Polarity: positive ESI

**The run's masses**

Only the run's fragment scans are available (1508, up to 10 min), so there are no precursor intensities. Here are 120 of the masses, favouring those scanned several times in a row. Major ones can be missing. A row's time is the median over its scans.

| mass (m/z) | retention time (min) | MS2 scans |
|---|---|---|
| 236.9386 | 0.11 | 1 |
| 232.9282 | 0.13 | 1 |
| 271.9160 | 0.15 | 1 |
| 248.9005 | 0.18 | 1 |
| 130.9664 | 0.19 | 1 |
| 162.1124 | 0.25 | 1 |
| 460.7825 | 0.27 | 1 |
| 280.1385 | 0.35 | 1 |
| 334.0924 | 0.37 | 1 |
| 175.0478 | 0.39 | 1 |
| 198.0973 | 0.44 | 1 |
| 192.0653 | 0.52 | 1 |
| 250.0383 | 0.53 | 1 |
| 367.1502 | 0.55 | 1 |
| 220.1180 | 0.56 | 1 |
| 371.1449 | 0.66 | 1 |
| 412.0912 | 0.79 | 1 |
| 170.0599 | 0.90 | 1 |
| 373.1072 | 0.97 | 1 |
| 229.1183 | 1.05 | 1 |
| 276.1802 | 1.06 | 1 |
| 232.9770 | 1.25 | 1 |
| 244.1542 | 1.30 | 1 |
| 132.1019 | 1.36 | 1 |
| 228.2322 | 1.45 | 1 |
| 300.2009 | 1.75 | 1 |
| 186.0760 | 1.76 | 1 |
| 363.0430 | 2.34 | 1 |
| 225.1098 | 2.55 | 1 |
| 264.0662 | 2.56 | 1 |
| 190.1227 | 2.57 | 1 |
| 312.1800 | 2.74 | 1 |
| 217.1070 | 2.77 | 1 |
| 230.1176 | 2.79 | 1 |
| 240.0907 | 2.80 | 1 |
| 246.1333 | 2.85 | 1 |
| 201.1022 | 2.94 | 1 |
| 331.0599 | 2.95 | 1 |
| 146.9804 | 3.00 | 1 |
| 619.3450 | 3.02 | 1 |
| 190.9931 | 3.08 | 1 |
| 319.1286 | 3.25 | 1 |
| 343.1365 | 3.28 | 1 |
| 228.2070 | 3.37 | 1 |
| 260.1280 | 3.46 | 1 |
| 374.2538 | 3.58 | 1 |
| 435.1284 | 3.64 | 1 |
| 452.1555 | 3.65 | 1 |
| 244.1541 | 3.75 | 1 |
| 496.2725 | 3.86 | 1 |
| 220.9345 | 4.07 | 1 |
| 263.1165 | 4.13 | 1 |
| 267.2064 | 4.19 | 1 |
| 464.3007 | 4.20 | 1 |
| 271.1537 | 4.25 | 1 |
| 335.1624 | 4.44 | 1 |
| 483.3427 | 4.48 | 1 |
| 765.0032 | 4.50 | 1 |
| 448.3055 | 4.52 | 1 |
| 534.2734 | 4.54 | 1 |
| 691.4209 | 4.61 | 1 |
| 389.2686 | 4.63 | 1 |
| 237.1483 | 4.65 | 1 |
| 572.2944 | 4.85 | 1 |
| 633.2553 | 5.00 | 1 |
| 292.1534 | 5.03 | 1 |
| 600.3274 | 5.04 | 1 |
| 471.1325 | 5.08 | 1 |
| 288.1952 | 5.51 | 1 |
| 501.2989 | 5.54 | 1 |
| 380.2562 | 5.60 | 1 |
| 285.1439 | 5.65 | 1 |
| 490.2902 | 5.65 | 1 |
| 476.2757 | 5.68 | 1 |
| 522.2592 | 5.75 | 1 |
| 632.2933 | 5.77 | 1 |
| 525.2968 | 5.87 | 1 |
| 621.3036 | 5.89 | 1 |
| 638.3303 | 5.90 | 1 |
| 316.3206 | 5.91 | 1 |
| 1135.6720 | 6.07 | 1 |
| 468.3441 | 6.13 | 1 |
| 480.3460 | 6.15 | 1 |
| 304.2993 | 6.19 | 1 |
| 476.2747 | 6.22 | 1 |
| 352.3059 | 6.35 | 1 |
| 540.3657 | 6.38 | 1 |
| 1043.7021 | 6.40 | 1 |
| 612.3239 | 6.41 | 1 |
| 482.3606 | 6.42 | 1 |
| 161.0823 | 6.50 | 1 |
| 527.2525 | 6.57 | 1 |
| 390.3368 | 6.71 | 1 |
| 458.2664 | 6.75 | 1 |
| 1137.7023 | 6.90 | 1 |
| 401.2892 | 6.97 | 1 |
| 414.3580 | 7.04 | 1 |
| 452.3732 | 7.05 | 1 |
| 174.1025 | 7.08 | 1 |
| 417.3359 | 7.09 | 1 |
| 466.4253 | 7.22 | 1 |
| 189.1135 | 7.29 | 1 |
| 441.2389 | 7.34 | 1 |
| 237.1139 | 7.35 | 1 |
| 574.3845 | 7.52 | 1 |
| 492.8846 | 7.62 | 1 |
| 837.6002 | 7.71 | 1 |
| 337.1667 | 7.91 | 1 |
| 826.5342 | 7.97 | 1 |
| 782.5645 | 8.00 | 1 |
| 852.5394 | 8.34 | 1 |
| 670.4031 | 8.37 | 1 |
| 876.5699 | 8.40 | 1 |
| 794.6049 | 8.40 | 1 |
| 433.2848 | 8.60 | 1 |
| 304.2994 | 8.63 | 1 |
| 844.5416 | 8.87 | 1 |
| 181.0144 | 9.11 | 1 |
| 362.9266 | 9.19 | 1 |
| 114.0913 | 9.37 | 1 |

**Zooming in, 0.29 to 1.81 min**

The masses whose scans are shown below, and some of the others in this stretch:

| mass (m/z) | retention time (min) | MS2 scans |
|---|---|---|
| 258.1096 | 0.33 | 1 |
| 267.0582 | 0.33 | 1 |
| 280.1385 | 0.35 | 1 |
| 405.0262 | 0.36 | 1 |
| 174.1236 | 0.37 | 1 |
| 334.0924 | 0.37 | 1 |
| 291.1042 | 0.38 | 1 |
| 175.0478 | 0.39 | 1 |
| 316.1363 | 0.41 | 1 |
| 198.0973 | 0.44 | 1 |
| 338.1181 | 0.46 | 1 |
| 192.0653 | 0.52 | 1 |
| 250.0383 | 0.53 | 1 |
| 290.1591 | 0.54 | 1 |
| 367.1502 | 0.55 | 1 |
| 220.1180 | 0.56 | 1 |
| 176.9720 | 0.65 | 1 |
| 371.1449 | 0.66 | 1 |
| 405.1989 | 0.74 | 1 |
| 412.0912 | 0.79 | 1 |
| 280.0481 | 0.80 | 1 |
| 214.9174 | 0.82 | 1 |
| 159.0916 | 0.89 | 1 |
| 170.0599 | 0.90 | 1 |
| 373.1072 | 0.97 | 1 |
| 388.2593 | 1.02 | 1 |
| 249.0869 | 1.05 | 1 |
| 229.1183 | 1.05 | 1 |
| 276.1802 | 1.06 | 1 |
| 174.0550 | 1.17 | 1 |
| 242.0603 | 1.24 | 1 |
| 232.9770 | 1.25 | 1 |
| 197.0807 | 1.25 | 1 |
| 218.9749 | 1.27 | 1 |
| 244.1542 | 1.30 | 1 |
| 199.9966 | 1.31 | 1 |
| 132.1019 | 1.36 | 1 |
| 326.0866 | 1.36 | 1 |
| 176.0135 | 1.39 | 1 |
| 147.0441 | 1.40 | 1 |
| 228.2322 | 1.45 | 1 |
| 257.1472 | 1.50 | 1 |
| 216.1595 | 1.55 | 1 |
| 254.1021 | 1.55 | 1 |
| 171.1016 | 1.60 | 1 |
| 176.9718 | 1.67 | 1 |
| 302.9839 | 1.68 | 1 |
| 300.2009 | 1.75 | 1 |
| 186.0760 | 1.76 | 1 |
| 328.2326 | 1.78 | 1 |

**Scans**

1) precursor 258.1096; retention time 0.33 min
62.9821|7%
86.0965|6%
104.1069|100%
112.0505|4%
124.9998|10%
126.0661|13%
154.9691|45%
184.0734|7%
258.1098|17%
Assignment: The ion is C8H21NO6P+. Class: Glycerophospholipids.
Assigned peaks:
m/z 86.0965 C5H12N+ (C3H9O6P lost)
m/z 104.1069 C5H14NO+ (C3H7O5P lost)
m/z 124.9998 C2H6O4P+ (C6H15NO2 lost)
m/z 184.0734 C5H15NO4P+ (C3H6O2 lost)
m/z 258.1098 precursor

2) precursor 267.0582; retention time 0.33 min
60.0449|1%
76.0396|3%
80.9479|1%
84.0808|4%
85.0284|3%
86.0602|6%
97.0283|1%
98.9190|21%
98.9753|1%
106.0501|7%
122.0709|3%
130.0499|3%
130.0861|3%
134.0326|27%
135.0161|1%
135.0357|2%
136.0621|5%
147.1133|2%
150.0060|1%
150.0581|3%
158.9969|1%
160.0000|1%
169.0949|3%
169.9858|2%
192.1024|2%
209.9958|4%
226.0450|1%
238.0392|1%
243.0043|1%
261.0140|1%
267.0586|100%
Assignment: The ion at 134.0326 would be the monomer if this is a proton-bound dimer. Small ions: 130.0499 C5H8NO3+, 106.0501 C3H8NO3+, 97.0283 C5H5O2+, 86.0602 C4H8NO+, 85.0284 C4H5O2+, 84.0808 C5H10N+, 76.0396 C2H6NO2+, 60.0449 C2H6NO+. No formula scored well. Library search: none.

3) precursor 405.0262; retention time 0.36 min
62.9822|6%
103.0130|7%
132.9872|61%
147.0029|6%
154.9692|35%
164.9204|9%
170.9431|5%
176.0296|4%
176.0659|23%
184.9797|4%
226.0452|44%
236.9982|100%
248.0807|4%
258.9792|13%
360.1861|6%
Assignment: Ranked ion formulas (unconfirmed): C12H14N4O8PS+ 0.17. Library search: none.

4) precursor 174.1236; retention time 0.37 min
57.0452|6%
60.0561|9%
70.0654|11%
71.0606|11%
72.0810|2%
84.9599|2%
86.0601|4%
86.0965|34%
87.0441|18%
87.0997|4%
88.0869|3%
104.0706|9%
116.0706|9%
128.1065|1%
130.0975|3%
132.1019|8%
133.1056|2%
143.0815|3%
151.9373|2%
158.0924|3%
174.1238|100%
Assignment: C7H16N3O2+; most likely C7H15N3O2 as [M+H]+. No structure assigned.
Assigned peaks:
m/z 57.0452 C2H5N2+ (C5H11NO2 lost)
m/z 70.0654 C4H8N+ (C3H8N2O2 lost)
m/z 71.0606 C3H7N2+ (C4H9NO2 lost)
m/z 72.0810 C4H10N+ (C3H6N2O2 lost)
m/z 86.0601 C4H8NO+ (C3H8N2O lost)
m/z 86.0965 C5H12N+ (C2H4N2O2 lost)
m/z 87.0441 C4H7O2+ (C3H9N3 lost)
m/z 88.0869 C3H10N3+ (C4H6O2 lost)
m/z 104.0706 C4H10NO2+ (C3H6N2 lost)
m/z 116.0706 C5H10NO2+ (C2H6N2 lost)
m/z 130.0975 C5H12N3O+ (C2H4O lost)
m/z 132.1019 C6H14NO2+ (CH2N2 lost)
m/z 143.0815 C6H11N2O2+ (CH5N lost)
m/z 158.0924 C6H12N3O2+ (CH4 lost)
m/z 174.1238 precursor

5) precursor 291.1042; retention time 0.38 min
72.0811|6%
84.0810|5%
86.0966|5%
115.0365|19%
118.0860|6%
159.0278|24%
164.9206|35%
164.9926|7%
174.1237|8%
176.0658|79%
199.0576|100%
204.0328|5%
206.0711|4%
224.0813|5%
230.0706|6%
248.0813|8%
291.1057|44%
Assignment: Small ions: 118.0860 C5H12NO2+, 72.0811 C4H10N+. No formula scored well. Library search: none.

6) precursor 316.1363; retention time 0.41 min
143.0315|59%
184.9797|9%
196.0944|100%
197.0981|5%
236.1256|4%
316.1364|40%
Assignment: Level 3: related to the [M+Na]+ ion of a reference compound, CC(C)C(NC(C=O)C(O)C(O)C(O)CO)C(=O)O, with +CH2 (+14.0157 Da). 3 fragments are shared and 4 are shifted. Ion C12H23NNaO7+, neutral C12H23NO7. Probably one more CH2 (methylated form or homolog); the site is not known. Treat the relationship as a lead only.
Assigned peaks:
m/z 143.0315 C4H8NaO4+ (C8H15NO3 lost)
m/z 196.0944 C8H15NNaO3+ (C4H8O4 lost)
m/z 236.1256 C11H19NNaO3+ (CH4O4 lost)
m/z 316.1364 precursor

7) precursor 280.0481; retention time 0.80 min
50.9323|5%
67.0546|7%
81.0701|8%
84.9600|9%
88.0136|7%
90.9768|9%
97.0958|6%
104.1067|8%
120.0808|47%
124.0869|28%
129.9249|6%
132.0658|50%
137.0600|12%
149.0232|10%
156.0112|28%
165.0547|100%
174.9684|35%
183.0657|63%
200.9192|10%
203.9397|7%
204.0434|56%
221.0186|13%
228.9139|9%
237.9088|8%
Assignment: Small ions: 137.0600 C8H9O2+, 132.0658 C5H10NO3+, 120.0808 C8H10N+, 81.0701 C6H9+, 67.0546 C5H7+. No formula scored well. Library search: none.

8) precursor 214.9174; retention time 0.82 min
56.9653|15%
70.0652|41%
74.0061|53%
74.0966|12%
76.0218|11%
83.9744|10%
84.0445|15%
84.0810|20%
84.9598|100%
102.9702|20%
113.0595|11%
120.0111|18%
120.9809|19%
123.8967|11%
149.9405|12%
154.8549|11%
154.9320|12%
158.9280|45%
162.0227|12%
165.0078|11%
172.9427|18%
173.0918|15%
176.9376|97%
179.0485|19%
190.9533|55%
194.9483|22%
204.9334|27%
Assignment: Likely inorganic or metal-containing ion.

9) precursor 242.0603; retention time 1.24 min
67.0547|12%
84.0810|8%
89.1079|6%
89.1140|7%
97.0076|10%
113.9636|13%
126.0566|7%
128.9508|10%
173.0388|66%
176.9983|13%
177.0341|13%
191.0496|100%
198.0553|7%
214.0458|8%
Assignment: Small ions: 84.0810 C5H10N+, 67.0547 C5H7+. No formula scored well. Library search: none.

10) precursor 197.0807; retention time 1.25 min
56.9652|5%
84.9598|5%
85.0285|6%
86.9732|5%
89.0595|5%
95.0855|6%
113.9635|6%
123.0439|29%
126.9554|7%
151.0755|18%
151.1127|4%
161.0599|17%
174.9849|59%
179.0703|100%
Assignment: C10H13O4+; most likely C10H12O4 as [M+H]+. No structure assigned.
Assigned peaks:
m/z 85.0285 C4H5O2+ (C6H8O2 lost)
m/z 89.0595 C4H9O2+ (C6H4O2 lost)
m/z 95.0855 C7H11+ (C3H2O4 lost)
m/z 123.0439 C7H7O2+ (C3H6O2 lost)
m/z 151.0755 C9H11O2+ (CH2O2 lost)
m/z 161.0599 C10H9O2+ (2 H2O lost)
m/z 179.0703 C10H11O3+ (H2O lost)
Candidates for C10H12O4 [M+H]+, with the chance of each:
Divaric acid, CCCc1cc(O)cc(O)c1C(=O)O: 0.10
not listed: 0.90

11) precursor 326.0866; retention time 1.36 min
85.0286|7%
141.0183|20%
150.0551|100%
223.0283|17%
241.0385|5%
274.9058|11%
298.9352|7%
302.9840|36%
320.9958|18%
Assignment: C14H16NO8+; most likely C14H15NO8 as [M+H]+. No structure assigned.
Assigned peaks:
m/z 85.0286 C4H5O2+
m/z 141.0183 C6H5O4+ (C8H11NO4 lost)
m/z 150.0551 C8H8NO2+ (C6H8O6 lost)

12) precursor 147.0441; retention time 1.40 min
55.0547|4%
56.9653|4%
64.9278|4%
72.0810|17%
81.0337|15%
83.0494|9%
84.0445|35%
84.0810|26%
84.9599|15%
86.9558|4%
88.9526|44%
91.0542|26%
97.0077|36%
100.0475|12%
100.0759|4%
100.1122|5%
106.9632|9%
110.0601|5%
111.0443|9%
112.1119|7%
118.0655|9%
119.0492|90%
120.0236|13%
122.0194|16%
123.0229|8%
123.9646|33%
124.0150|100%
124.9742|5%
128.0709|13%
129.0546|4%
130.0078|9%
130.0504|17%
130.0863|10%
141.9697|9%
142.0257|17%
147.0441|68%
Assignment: Precursor loses CO to 119.0492. Small ions: 91.0542 C7H7+, 84.0810 C5H10N+, 84.0445 C4H6NO+, 83.0494 C5H7O+, 81.0337 C5H5O+, 72.0810 C4H10N+. No formula scored well. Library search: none.

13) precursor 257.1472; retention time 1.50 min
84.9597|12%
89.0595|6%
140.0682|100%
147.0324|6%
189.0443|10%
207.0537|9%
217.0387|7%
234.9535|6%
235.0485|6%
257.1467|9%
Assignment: The ion is C10H22N2NaO4+. This scan alone may not settle the call.
Assigned peaks:
m/z 89.0595 C4H9O2+ (C6H13N2NaO2 lost)
m/z 140.0682 C5H11NNaO2+ (C5H11NO2 lost)
m/z 257.1467 precursor

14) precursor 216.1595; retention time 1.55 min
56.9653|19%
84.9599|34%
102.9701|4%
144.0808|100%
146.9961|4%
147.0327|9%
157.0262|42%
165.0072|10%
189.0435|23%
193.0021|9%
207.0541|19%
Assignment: The ion is C11H22NO3+. This scan alone may not settle the call. Much of the strong signal is not assigned to this ion.

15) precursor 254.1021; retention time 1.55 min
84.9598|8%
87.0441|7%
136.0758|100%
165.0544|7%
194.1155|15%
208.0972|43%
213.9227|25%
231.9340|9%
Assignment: Precursor loses CH2O2 to 208.0972. Ranked ion formulas (unconfirmed): C12H16NO5+ 0.91. The first would be C12H15NO5 as [M+H]+. Under C12H16NO5+: assigned product ions: 208.0972 C11H14NO3+, 165.0544 C9H9O3+, 136.0758 C8H10NO+, 87.0441 C4H7O2+. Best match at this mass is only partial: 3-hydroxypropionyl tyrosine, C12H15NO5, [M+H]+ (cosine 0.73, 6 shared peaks).

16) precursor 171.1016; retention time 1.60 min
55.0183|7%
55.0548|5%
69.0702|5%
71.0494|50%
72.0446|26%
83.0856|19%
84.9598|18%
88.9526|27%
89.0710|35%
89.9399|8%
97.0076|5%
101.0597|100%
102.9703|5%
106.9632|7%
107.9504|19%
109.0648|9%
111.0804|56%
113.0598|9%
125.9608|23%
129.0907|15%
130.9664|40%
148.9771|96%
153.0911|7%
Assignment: The ion is C9H15O3+.

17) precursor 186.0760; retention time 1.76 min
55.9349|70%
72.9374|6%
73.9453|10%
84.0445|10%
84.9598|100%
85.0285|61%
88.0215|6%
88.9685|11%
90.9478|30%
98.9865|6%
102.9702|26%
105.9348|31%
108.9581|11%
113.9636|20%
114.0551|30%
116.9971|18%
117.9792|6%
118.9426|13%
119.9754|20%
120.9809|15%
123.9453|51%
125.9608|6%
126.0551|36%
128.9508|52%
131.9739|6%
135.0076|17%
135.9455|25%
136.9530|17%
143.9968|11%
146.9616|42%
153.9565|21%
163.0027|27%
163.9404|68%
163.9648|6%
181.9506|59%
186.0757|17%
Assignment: Tentative composition C8H12NO4+. This ion alone may not settle the call. Much of the strong signal is not assigned to this ion.

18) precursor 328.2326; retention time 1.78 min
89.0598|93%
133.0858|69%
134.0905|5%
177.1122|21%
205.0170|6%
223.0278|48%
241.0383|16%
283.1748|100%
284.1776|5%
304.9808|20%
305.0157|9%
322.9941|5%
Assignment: [M+NH4]+ of C14H30O7; best candidate, uncertain: CCOCCOCCOCCOCCOCCOCCO. Class: Organooxygen compounds.
Assigned peaks:
m/z 89.0598 C4H9O2+
m/z 133.0858 C6H13O3+
m/z 177.1122 C8H17O4+
m/z 283.1748 C12H27O7+ (C2H7N lost)
Candidates for C14H30O7 [M+NH4]+, with the chance of each:
CCOCCOCCOCCOCCOCCOCCO: 0.60
not listed: 0.40

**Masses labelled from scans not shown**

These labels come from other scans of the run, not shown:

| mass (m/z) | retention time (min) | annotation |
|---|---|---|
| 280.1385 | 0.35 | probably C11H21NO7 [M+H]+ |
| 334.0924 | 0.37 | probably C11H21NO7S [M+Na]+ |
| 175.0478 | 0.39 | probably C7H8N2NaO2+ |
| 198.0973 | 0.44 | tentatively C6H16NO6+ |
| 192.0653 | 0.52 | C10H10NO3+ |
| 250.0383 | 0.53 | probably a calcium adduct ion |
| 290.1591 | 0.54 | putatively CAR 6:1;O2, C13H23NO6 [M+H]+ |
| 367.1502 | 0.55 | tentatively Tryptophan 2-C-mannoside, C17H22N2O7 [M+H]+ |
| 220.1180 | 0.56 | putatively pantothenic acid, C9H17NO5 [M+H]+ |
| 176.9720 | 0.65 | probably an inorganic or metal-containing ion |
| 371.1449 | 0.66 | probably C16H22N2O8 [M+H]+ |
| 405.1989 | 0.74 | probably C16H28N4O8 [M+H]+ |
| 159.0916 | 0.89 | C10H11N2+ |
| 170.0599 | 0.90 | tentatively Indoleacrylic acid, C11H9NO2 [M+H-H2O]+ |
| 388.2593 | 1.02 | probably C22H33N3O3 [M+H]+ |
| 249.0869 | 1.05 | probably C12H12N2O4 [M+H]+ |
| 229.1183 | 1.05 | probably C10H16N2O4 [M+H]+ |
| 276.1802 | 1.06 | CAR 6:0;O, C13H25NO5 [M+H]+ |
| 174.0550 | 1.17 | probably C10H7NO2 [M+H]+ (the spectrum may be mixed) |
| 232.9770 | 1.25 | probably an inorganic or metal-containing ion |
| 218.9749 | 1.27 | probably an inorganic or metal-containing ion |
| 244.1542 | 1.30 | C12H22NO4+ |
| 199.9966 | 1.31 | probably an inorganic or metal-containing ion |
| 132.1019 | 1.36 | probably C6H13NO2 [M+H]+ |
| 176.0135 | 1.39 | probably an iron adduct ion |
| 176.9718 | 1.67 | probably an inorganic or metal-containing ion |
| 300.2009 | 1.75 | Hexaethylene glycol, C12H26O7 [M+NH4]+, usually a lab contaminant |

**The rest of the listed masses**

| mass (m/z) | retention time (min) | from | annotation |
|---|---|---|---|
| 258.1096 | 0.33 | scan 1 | C8H21NO6P+ |
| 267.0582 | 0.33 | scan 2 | unknown |
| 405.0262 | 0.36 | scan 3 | unknown |
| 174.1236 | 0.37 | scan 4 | probably C7H15N3O2 [M+H]+ |
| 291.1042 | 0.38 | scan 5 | unknown |
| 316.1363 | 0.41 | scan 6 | probably C12H23NO7 [M+Na]+ |
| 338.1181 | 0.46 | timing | probably [M+2Na-H]+ of the molecule that gives 316.1363 (C12H23NO7) |
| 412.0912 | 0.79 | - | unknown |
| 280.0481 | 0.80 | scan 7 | unknown |
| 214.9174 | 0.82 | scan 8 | probably an inorganic or metal-containing ion |
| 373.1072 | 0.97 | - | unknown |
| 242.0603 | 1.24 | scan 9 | unknown |
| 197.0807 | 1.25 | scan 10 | probably C10H12O4 [M+H]+ |
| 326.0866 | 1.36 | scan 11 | probably C14H15NO8 [M+H]+ |
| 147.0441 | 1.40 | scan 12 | unknown |
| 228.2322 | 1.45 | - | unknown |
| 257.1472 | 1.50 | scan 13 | probably C10H22N2NaO4+ |
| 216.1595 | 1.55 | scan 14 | probably C11H22NO3+ (the spectrum may be mixed) |
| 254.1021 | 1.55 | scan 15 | unknown |
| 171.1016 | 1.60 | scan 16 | probably C9H15O3+ |
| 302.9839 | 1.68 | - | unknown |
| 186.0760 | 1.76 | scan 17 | tentatively C8H12NO4+ (the spectrum may be mixed) |
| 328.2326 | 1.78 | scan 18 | tentatively CCOCCOCCOCCOCCOCCOCCO, C14H30O7 [M+NH4]+, usually a lab contaminant |

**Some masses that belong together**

- At 0.41 min, 2 masses probably come from one molecule, C12H23NO7: 316.1363 [M+Na]+ and 338.1181 [M+2Na-H]+.